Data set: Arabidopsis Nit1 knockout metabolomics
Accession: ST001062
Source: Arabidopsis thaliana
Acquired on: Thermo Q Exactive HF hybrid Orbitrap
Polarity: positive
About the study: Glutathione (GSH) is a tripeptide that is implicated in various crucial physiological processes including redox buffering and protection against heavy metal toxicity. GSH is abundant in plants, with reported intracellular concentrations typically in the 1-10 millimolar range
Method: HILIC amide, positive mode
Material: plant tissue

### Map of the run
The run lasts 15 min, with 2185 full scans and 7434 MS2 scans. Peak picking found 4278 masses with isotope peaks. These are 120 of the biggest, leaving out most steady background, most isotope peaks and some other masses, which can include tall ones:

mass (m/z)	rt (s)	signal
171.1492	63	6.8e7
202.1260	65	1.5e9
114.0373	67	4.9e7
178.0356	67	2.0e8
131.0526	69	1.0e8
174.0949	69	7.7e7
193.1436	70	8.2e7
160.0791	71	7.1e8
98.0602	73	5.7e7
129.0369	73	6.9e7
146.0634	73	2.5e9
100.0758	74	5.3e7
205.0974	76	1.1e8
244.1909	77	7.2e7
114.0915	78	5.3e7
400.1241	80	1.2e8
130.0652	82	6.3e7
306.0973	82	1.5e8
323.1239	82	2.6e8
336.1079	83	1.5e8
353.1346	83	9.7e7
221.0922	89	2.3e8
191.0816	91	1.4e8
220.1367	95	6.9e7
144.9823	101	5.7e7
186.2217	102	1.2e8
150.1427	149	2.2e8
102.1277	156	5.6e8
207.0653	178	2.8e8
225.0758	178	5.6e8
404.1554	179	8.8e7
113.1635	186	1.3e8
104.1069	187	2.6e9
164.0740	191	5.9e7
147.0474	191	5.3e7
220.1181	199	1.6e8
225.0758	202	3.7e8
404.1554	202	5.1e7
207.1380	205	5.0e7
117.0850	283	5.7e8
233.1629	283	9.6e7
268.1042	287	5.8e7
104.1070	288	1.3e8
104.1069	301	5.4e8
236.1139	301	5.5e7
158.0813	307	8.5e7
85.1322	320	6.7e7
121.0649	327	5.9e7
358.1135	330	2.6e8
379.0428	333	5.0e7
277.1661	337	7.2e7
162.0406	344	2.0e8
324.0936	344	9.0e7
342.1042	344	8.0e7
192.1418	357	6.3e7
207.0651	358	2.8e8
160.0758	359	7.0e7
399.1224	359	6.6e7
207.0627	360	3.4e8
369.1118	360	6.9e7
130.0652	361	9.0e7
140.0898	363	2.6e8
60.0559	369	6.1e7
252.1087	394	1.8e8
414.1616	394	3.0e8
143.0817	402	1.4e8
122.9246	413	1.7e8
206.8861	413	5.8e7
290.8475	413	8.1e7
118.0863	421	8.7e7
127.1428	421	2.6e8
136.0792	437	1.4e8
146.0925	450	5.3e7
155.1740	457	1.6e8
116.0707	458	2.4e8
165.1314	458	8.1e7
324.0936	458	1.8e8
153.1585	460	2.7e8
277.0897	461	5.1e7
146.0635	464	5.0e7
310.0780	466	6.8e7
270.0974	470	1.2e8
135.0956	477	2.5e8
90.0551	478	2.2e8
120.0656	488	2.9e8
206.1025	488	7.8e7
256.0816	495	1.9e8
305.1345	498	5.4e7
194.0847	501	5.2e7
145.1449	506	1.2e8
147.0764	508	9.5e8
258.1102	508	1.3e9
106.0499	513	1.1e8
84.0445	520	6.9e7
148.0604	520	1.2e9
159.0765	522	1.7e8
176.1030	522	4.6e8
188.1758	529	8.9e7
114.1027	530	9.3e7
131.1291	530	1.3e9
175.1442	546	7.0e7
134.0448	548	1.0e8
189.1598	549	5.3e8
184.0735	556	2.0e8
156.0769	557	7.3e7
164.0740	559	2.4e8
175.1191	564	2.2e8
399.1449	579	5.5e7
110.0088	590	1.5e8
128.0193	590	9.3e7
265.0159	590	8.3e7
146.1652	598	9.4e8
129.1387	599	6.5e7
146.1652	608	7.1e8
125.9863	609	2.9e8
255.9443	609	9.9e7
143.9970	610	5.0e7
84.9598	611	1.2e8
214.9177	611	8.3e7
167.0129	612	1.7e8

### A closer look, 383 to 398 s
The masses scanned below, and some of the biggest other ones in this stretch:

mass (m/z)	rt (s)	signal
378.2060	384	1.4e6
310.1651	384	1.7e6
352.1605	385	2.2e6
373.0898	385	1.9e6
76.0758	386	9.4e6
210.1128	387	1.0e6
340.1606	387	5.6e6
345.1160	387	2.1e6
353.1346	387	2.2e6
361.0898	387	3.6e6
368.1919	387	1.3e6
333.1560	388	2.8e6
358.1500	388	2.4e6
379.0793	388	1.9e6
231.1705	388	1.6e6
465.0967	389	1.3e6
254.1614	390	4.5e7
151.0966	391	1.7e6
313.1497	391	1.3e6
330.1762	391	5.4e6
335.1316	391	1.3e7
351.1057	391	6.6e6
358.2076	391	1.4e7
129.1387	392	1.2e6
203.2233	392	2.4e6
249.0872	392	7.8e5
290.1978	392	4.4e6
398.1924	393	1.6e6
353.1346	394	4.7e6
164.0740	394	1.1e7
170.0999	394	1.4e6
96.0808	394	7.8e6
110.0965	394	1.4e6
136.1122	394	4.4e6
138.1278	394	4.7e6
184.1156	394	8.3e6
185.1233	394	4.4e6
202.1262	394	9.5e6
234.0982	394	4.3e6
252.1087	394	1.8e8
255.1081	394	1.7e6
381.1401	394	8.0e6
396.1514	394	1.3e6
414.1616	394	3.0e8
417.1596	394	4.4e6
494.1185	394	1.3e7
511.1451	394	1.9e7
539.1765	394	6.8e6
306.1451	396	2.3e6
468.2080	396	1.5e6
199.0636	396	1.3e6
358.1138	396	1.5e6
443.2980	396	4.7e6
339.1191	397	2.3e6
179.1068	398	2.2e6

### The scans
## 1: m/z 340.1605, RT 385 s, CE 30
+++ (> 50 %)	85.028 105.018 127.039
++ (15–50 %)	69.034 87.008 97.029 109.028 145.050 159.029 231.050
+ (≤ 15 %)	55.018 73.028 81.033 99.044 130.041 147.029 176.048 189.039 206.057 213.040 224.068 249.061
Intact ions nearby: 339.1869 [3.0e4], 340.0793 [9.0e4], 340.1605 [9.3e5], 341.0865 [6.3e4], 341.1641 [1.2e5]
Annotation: Likely formula C13H22O9 ([M+NH4]+, ion C13H26NO9+).
Possible structures for C13H22O9 [M+NH4]+ (probability): CCCCOC1OC(COC(=O)CC(=O)O)C(O)C(O)C1O (in silico) (11%); CC(C)COC1OC(COC(=O)CC(=O)O)C(O)C(O)C1O (in silico) (3%); none of these (86%)
Annotated peaks: 159.029: C6H7O5+; 147.029: C5H7O5+; 145.050: C6H9O4+; 127.039: C6H7O3+; 109.028: C6H5O2+; 105.018: C3H5O4+; 99.044: C5H7O2+; 97.029: C5H5O2+; 87.008: C3H3O3+; 85.028: C4H5O2+; 81.033: C5H5O+; 73.028: C3H5O2+; 69.034: C4H5O+

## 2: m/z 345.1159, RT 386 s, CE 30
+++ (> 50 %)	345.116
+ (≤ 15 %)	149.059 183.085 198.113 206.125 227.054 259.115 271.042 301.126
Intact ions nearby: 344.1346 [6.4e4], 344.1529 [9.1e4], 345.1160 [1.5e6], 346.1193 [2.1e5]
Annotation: Elutes with scan 1, and together they fit one molecule, C13H22O9, as [M+NH4]+ there and [M+Na]+ here. The ion is then C13H22NaO9+.
Possible structures for C13H22O9 [M+Na]+ (probability): CCCCOC1OC(COC(=O)CC(=O)O)C(O)C(O)C1O (in silico) (16%); CC(C)COC1OC(COC(=O)CC(=O)O)C(O)C(O)C1O (in silico) (4%); CCC(C)OC1OC(COC(=O)CC(=O)O)C(O)C(O)C1O (in silico) (3%); none of these (77%)
Annotated peaks: 345.116: C13H22NaO9+ (precursor); 301.126: C12H22NaO7+ (CO2 lost); 271.042: C9H12NaO8+ (C4H10O lost); 259.115: C10H20NaO6+ (C3H2O3 lost); 227.054: C8H12NaO6+; 149.059: C9H9O2+

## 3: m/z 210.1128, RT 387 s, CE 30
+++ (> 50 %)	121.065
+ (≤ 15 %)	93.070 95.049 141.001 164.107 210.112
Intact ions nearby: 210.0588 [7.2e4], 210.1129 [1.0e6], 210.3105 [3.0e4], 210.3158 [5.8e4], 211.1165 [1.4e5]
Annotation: Composition C11H16NO3+; not identified further.
Annotated peaks: 210.112: C11H16NO3+ (precursor); 121.065: C8H9O+ (C3H7NO2 lost)

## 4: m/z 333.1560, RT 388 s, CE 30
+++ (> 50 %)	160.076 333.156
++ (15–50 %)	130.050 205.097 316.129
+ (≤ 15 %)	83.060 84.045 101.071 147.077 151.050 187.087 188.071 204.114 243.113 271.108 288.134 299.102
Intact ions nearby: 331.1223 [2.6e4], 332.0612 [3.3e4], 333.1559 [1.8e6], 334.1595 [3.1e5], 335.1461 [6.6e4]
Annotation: Likely formula C16H20N4O4 ([M+H]+, ion C16H21N4O4+). Likely class: Carboxylic acids and derivatives.
Annotated peaks: 333.156: C16H21N4O4+ (precursor); 316.129: C16H18N3O4+ (NH3 lost); 271.108: C15H15N2O3+ (CH6N2O lost); 243.113: C14H15N2O2+ (C2H6N2O2 lost); 205.097: C11H13N2O2+; 204.114: C11H14N3O+; 187.087: C11H11N2O+; 160.076: C10H10NO+; 147.077: C5H11N2O3+; 130.050: C5H8NO3+; 101.071: C4H9N2O+; 84.045: C4H6NO+

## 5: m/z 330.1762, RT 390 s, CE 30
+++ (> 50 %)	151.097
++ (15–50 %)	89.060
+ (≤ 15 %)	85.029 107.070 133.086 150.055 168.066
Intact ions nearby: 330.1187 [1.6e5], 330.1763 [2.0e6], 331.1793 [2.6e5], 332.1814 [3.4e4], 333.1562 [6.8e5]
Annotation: Composition C12H28NO9+; not identified further. Likely class: Organooxygen compounds.
Annotated peaks: 168.066: C8H10NO3+; 151.097: C6H15O4+; 150.055: C8H8NO2+; 133.086: C6H13O3+; 89.060: C4H9O2+

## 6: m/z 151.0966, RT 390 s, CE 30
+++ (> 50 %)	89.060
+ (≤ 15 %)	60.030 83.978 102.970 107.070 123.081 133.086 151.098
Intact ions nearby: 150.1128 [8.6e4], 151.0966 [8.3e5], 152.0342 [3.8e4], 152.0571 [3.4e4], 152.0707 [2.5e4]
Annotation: Elutes with scan 5, whose fragments include this mass, so it may be a piece formed before the scan. From this scan alone: Composition C6H15O4+; not identified further. Likely class: Organooxygen compounds.
Annotated peaks: 151.098: C6H15O4+ (precursor); 89.060: C4H9O2+ (C2H6O2 lost)

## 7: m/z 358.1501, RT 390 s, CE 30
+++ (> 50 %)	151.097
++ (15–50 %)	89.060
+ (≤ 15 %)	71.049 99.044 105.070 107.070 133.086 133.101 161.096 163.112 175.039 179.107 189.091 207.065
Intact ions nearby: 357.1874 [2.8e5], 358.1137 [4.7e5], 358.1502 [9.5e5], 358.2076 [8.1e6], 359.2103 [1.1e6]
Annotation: Likely formula C16H20O8 ([M+NH4]+, ion C16H24NO8+).
Annotated peaks: 207.065: C11H11O4+; 179.107: C11H15O2+; 161.096: C11H13O+; 151.097: C6H15O4+; 133.086: C6H13O3+; 99.044: C5H7O2+; 89.060: C4H9O2+

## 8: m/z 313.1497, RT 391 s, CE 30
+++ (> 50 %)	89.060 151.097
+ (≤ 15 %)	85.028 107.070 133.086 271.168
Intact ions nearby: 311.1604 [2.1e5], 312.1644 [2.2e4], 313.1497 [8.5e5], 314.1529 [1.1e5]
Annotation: Comes out with scan 5, and the two masses fit one molecule, C12H24O9, as [M+NH4]+ there and [M+H]+ here. That would make the ion C12H25O9+.
Possible structures for C12H24O9 [M+H]+ (probability): OCCOCCOCCOC1OC(CO)C(O)C(O)C1O (in silico) (20%); none of these (80%)
Annotated peaks: 151.097: C6H15O4+; 133.086: C6H13O3+; 107.070: C4H11O3+; 89.060: C4H9O2+

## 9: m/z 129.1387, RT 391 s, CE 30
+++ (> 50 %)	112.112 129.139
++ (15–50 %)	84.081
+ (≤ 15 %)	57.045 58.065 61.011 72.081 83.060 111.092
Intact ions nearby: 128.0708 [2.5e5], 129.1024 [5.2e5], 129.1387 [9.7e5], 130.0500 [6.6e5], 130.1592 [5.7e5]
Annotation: Composition C7H17N2+; not identified further. Likely class: Organonitrogen compounds. Possibly formed in the source.
Annotated peaks: 129.139: C7H17N2+ (precursor); 112.112: C7H14N+ (NH3 lost); 84.081: C5H10N+ (C2H7N lost); 72.081: C4H10N+ (C3H7N lost); 58.065: C3H8N+ (C4H9N lost); 57.045: C2H5N2+ (C5H12 lost)

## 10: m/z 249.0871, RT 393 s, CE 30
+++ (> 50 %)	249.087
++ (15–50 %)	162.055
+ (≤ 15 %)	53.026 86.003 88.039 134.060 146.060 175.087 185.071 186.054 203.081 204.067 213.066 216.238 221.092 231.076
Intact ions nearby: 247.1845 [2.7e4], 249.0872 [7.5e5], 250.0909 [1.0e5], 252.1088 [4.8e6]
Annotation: Likely formula C12H12N2O4 ([M+H]+, ion C12H13N2O4+).
Possible structures for C12H12N2O4 [M+H]+ (probability): 2-formamido-3-(5-hydroxy-1H-indol-3-yl)propanoic acid, O=CNC(Cc1c[nH]c2ccc(O)cc12)C(=O)O (43%); none of these (57%)
Annotated peaks: 249.087: C12H13N2O4+ (precursor); 231.076: C12H11N2O3+ (H2O lost); 221.092: C11H13N2O3+ (CO lost); 213.066: C12H9N2O2+ (2 H2O lost); 204.067: C11H10NO3+ (CH3NO lost); 203.081: C11H11N2O2+ (CH2O2 lost); 186.054: C11H8NO2+ (CH5NO2 lost); 185.071: C11H9N2O+ (CH2O2 + H2O lost); 175.087: C10H11N2O+ (C2H2O3 lost); 162.055: C9H8NO2+ (C3H5NO2 lost); 146.060: C9H8NO+; 134.060: C8H8NO+; 88.039: C3H6NO2+

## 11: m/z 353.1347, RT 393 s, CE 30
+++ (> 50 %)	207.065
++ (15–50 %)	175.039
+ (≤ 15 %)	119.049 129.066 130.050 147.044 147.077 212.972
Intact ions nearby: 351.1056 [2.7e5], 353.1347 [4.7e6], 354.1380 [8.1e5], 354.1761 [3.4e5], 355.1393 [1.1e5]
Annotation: Likely formula C16H20N2O7 ([M+H]+, ion C16H21N2O7+). Likely class: Carboxylic acids and derivatives.
Possible structures for C16H20N2O7 [M+H]+ (probability): COc1cc(C=CC(=O)NC(CCC(N)=O)C(=O)O)cc(OC)c1O (in silico) (22%); none of these (78%)
Annotated peaks: 207.065: C11H11O4+; 175.039: C10H7O3+; 147.077: C5H11N2O3+; 147.044: C9H7O2+; 129.066: C5H9N2O2+; 119.049: C8H7O+

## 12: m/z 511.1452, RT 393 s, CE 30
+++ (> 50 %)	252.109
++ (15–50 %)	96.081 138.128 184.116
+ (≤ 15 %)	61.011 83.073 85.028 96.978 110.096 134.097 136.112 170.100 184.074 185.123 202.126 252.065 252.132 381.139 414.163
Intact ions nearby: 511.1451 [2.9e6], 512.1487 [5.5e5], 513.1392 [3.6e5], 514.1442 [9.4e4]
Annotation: Tentatively (Methylsulfinyl)octyl glucosinolate, C[S+]([O-])CCCCCCCCC(=NOS(=O)(=O)O)SC1OC(CO)C(O)C(O)C1O (C16H31NO10S3, [M+NH4]+). Likely class: Organooxygen compounds.
Possible structures for C16H31NO10S3 [M+NH4]+ (probability): (Methylsulfinyl)octyl glucosinolate, C[S+]([O-])CCCCCCCCC(=NOS(=O)(=O)O)SC1OC(CO)C(O)C(O)C1O (66%); none of these (34%)
Annotated peaks: 184.116: C10H18NS+; 170.100: C9H16NS+; 138.128: C9H16N+; 136.112: C9H14N+; 134.097: C9H12N+; 110.096: C7H12N+; 96.081: C6H10N+

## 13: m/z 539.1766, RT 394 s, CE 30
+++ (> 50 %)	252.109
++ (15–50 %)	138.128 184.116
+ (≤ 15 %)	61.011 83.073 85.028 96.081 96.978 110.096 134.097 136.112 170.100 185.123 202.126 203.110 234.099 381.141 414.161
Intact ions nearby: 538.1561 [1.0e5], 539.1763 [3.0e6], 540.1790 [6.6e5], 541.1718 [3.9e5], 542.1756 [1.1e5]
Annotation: Best ion formula, uncertain: C18H39N2O10S3+.
Possible structures for C18H35NO10S3 [M+NH4]+ (probability): Glucocamelinin, C[S+]([O-])CCCCCCCCCCC(=NOS(=O)(=O)O)SC1OC(CO)C(O)C(O)C1O (43%); none of these (57%)
Annotated peaks: 414.161: C16H32NO7S2+; 202.126: C10H20NOS+; 184.116: C10H18NS+; 170.100: C9H16NS+; 138.128: C9H16N+; 136.112: C9H14N+; 134.097: C9H12N+; 110.096: C7H12N+; 96.081: C6H10N+

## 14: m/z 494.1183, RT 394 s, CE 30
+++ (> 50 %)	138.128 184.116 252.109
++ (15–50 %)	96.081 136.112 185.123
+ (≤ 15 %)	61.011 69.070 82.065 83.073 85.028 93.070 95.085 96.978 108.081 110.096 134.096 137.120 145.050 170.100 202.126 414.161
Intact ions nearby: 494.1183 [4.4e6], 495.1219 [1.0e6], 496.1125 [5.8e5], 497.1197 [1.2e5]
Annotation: Appears at about the same time as scan 12, and the two masses fit one molecule, C16H31NO10S3, as [M+NH4]+ there and [M+H]+ here. Likely (Methylsulfinyl)octyl glucosinolate, C[S+]([O-])CCCCCCCCC(=NOS(=O)(=O)O)SC1OC(CO)C(O)C(O)C1O (C16H31NO10S3, [M+H]+). Likely class: Organooxygen compounds.
Possible structures for C16H31NO10S3 [M+H]+ (probability): (Methylsulfinyl)octyl glucosinolate, C[S+]([O-])CCCCCCCCC(=NOS(=O)(=O)O)SC1OC(CO)C(O)C(O)C1O (81%); none of these (19%)
Annotated peaks: 202.126: C10H20NOS+; 184.116: C10H18NS+; 170.100: C9H16NS+; 138.128: C9H16N+; 136.112: C9H14N+; 134.096: C9H12N+; 110.096: C7H12N+; 96.978: CH5OS2+; 96.081: C6H10N+; 61.011: C2H5S+

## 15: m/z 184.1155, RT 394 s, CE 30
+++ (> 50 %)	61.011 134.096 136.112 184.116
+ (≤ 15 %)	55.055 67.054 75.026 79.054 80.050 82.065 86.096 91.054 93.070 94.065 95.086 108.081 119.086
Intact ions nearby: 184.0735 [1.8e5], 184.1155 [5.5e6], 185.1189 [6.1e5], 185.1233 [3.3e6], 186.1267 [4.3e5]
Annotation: Appears at about the same time as scan 14, which has this ion among its fragments, so it may be a piece broken off in the ion source. From this scan alone: Composition C10H18NS+; not identified further.
Annotated peaks: 184.116: C10H18NS+ (precursor); 136.112: C9H14N+ (CH4S lost); 134.096: C9H12N+; 119.086: C9H11+; 108.081: C7H10N+ (C3H8S lost); 95.086: C7H11+ (C3H7NS lost); 93.070: C7H9+ (C3H9NS lost); 91.054: C7H7+; 61.011: C2H5S+

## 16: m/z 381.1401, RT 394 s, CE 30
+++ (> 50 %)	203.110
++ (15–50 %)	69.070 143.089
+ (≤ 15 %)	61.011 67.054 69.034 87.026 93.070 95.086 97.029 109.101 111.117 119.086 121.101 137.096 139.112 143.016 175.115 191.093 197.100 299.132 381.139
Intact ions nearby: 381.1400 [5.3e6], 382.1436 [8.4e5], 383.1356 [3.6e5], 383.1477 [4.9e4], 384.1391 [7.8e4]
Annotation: By mass alone: 139.112 C9H15O+, 95.086 C7H11+, 69.070 C5H9+.

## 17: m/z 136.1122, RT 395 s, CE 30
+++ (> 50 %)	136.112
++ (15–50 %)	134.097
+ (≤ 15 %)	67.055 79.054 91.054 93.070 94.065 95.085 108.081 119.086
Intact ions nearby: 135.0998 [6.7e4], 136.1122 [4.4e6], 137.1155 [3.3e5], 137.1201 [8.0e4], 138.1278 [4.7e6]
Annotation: Elutes with scan 14, which has this ion among its fragments, so it may be a piece broken off in the ion source. Without that clue: Composition C9H14N+; not identified further.

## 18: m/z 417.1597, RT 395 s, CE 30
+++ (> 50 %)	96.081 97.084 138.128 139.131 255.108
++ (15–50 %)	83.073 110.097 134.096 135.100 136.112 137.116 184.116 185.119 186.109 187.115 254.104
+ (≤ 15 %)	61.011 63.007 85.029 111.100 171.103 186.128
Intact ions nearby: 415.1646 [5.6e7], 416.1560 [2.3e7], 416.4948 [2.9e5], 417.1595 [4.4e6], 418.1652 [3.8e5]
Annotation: Neutral losses: C6H10O5 to 255.108. By mass alone: 138.128 C9H16N+, 136.112 C9H14N+, 134.096 C9H12N+, 110.097 C7H12N+, 96.081 C6H10N+, 85.029 C4H5O2+.

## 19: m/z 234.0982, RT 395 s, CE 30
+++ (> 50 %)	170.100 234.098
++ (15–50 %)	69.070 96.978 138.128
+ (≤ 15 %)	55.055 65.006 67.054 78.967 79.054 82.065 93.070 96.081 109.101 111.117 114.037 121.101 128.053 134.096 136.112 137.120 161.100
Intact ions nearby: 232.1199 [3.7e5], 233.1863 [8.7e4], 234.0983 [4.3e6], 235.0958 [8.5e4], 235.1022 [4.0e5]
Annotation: Tentatively 1-isothiocyanato-8-methanesulfinyloctane, C[S+]([O-])CCCCCCCCN=C=S (C10H19NOS2, [M+H]+).
Possible structures for C10H19NOS2 [M+H]+ (probability): 1-isothiocyanato-8-methanesulfinyloctane, C[S+]([O-])CCCCCCCCN=C=S (64%); none of these (36%)
Annotated peaks: 234.098: C10H20NOS2+ (precursor); 170.100: C9H16NS+ (CH4OS lost); 161.100: C8H17OS+ (C2H3NS lost); 138.128: C9H16N+ (CH4OS2 lost); 136.112: C9H14N+; 134.096: C9H12N+; 128.053: C6H10NS+; 121.101: C9H13+; 114.037: C5H8NS+; 111.117: C8H15+; 109.101: C8H13+; 96.978: CH5OS2+; 96.081: C6H10N+; 93.070: C7H9+; 82.065: C5H8N+; 79.054: C6H7+; 78.967: CH3S2+; 69.070: C5H9+; 67.054: C5H7+; 65.006: CH5OS+; 55.055: C4H7+

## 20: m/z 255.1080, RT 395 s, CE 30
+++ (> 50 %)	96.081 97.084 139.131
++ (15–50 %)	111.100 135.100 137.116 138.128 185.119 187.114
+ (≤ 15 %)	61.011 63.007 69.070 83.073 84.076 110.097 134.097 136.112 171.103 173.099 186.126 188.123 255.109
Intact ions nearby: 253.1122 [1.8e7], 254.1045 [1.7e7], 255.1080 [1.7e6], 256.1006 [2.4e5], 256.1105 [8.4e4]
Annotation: By mass alone: 96.081 C6H10N+.

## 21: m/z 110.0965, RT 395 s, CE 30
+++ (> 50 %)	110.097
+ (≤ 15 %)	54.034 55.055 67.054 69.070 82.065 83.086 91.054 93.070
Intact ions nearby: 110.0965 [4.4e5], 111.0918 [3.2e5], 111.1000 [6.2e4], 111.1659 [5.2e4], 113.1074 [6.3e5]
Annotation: Elutes with scan 14, whose fragments include this mass, so it may be a piece broken off in the ion source. Without that clue: Composition C7H12N+; not identified further.
Annotated peaks: 110.097: C7H12N+ (precursor); 93.070: C7H9+ (NH3 lost); 83.086: C6H11+ (HCN lost); 82.065: C5H8N+ (C2H4 lost); 69.070: C5H9+ (C2H3N lost); 67.054: C5H7+ (C2H5N lost); 55.055: C4H7+ (C3H5N lost); 54.034: C3H4N+ (C4H8 lost)

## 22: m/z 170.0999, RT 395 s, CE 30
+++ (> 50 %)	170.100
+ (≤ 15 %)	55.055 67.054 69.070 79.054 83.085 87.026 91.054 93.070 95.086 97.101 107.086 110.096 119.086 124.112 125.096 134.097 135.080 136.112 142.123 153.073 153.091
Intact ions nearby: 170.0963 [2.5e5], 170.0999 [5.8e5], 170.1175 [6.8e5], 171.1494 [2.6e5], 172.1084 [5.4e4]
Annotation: Elutes with scan 14, whose fragments include this mass, so it may be a piece broken off in the ion source. Without that clue: Composition C9H16NS+; not identified further. Possibly formed in the source.
Annotated peaks: 170.100: C9H16NS+ (precursor); 153.073: C9H13S+ (NH3 lost); 136.112: C9H14N+ (H2S lost); 134.097: C9H12N+; 124.112: C8H14N+ (CH2S lost); 119.086: C9H11+; 110.096: C7H12N+ (C2H4S lost); 107.086: C8H11+ (CH5NS lost); 97.101: C7H13+ (C2H3NS lost); 95.086: C7H11+ (C2H5NS lost); 93.070: C7H9+ (C2H7NS lost); 91.054: C7H7+; 87.026: C4H7S+ (C5H9N lost); 83.085: C6H11+ (C3H5NS lost); 79.054: C6H7+ (C3H9NS lost); 69.070: C5H9+; 67.054: C5H7+; 55.055: C4H7+

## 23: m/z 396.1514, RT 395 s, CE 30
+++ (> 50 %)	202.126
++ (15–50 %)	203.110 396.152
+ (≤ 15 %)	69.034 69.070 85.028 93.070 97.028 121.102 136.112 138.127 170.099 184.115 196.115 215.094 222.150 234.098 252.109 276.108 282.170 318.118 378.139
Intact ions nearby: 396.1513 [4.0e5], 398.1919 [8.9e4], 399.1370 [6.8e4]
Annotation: Best ion formula, uncertain: C16H30NO6S2+. Another ion of the same compound would help confirm this.
Annotated peaks: 396.152: C16H30NO6S2+ (precursor); 234.098: C10H20NOS2+; 215.094: C13H13NO2+•; 203.110: C10H19O2S+; 202.126: C10H20NOS+; 184.115: C10H18NS+; 170.099: C9H16NS+; 138.127: C9H16N+; 136.112: C9H14N+; 93.070: C7H9+; 69.070: C5H9+

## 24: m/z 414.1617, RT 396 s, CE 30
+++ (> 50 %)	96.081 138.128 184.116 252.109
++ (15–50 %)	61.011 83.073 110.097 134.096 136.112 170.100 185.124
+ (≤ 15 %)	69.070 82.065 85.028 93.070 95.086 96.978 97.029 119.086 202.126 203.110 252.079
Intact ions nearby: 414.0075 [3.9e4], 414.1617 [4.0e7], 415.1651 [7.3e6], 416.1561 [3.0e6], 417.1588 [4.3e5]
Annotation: Likely formula C16H31NO7S2 ([M+H]+, ion C16H32NO7S2+). Likely class: Organooxygen compounds.
Possible structures for C16H31NO7S2 [M+H]+ (probability): CS(=O)CCCCCCCCC(=NO)SC1OC(CO)C(O)C(O)C1O (15%); none of these (85%)
Annotated peaks: 252.109: C10H22NO2S2+; 202.126: C10H20NOS+; 184.116: C10H18NS+; 170.100: C9H16NS+; 138.128: C9H16N+; 136.112: C9H14N+; 134.096: C9H12N+; 110.097: C7H12N+; 96.978: CH5OS2+; 96.081: C6H10N+; 85.028: C4H5O2+; 61.011: C2H5S+

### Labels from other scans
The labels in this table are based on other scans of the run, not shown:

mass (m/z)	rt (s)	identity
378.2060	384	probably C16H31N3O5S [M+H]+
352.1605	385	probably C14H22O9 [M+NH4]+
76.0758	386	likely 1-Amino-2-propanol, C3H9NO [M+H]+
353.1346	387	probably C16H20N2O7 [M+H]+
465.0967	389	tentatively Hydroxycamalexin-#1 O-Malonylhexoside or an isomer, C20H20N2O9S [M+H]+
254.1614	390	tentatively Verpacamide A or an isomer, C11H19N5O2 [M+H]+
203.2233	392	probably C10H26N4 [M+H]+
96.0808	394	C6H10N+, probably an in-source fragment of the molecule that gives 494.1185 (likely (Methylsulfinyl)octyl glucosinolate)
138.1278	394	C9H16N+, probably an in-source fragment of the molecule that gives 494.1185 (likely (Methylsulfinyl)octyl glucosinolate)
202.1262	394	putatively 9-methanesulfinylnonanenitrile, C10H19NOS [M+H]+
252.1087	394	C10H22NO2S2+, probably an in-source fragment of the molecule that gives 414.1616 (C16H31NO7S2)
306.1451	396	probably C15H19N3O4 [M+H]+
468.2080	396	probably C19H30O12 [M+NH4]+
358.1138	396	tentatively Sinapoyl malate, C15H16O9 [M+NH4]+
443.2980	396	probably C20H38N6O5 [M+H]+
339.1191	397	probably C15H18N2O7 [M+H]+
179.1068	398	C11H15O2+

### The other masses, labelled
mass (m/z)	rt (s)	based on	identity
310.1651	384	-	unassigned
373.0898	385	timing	probably [M+K]+ of the molecule that gives 352.1605 (C14H22O9)
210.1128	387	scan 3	C11H16NO3+
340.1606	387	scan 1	probably C13H22O9 [M+NH4]+
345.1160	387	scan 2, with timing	probably [M+Na]+ of the molecule that gives 340.1606 (C13H22O9)
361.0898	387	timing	probably [M+K]+ of the molecule that gives 340.1606 (C13H22O9)
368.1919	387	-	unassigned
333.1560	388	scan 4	probably C16H20N4O4 [M+H]+
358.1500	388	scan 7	probably C16H20O8 [M+NH4]+
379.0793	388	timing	probably [M+K]+ of the molecule that gives 358.1500 (C16H20O8)
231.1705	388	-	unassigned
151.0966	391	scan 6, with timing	C6H15O4+, probably an in-source fragment of the molecule that gives 313.1497 (C12H24O9)
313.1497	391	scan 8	probably C12H24O9 [M+H]+
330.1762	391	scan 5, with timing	probably [M+NH4]+ of the molecule that gives 313.1497 (C12H24O9)
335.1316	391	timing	probably [M+Na]+ of the molecule that gives 313.1497 (C12H24O9)
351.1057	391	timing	probably [M+K]+ of the molecule that gives 313.1497 (C12H24O9)
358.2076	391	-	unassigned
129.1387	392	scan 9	C7H17N2+
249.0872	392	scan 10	probably C12H12N2O4 [M+H]+
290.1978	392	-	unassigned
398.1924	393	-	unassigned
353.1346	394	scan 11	probably C16H20N2O7 [M+H]+
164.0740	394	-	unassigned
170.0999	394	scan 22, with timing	C9H16NS+, probably an in-source fragment of the molecule that gives 494.1185 (likely (Methylsulfinyl)octyl glucosinolate)
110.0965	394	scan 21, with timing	C7H12N+, probably an in-source fragment of the molecule that gives 494.1185 (likely (Methylsulfinyl)octyl glucosinolate)
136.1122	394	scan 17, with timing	C9H14N+, probably an in-source fragment of the molecule that gives 494.1185 (likely (Methylsulfinyl)octyl glucosinolate)
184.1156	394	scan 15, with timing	C10H18NS+, probably an in-source fragment of the molecule that gives 494.1185 (likely (Methylsulfinyl)octyl glucosinolate)
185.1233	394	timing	probably an in-source fragment of the molecule that gives 494.1185 (likely (Methylsulfinyl)octyl glucosinolate)
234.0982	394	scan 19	tentatively 1-isothiocyanato-8-methanesulfinyloctane, C10H19NOS2 [M+H]+
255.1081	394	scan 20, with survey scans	probably an isotope peak of 252.1087
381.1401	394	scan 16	unassigned
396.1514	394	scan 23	tentatively C16H30NO6S2+
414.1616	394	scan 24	probably C16H31NO7S2 [M+H]+
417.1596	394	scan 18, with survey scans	probably an isotope peak of 414.1616
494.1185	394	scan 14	likely (Methylsulfinyl)octyl glucosinolate, C16H31NO10S3 [M+H]+
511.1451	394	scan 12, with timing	probably [M+NH4]+ of the molecule that gives 494.1185 (likely (Methylsulfinyl)octyl glucosinolate)
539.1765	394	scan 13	tentatively C18H39N2O10S3+
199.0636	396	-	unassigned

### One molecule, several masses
- At 385 s, 2 masses probably come from one molecule, C14H22O9: 352.1605 [M+NH4]+ and 373.0898 [M+K]+.
- At 387 s, 3 masses probably come from one molecule, C13H22O9: 340.1606 [M+NH4]+, 345.1160 [M+Na]+ and 361.0898 [M+K]+.
- At 388 s, 2 masses probably come from one molecule, C16H20O8: 358.1500 [M+NH4]+ and 379.0793 [M+K]+.
- At 391 s, 5 masses probably come from one molecule, C12H24O9: 313.1497 [M+H]+, 335.1316 [M+Na]+, 330.1762 [M+NH4]+, 351.1057 [M+K]+ and 151.0966 fragment.
- At 394 s, 9 masses probably come from one molecule, likely (Methylsulfinyl)octyl glucosinolate (C16H31NO10S3): 494.1185 [M+H]+, 511.1451 [M+NH4]+, 96.0808 fragment, 110.0965 fragment, 136.1122 fragment, 138.1278 fragment, 170.0999 fragment, 184.1156 fragment and 185.1233 fragment.
- At 394 s, 2 masses probably come from one molecule, C16H31NO7S2: 414.1616 [M+H]+ and 252.1087 fragment.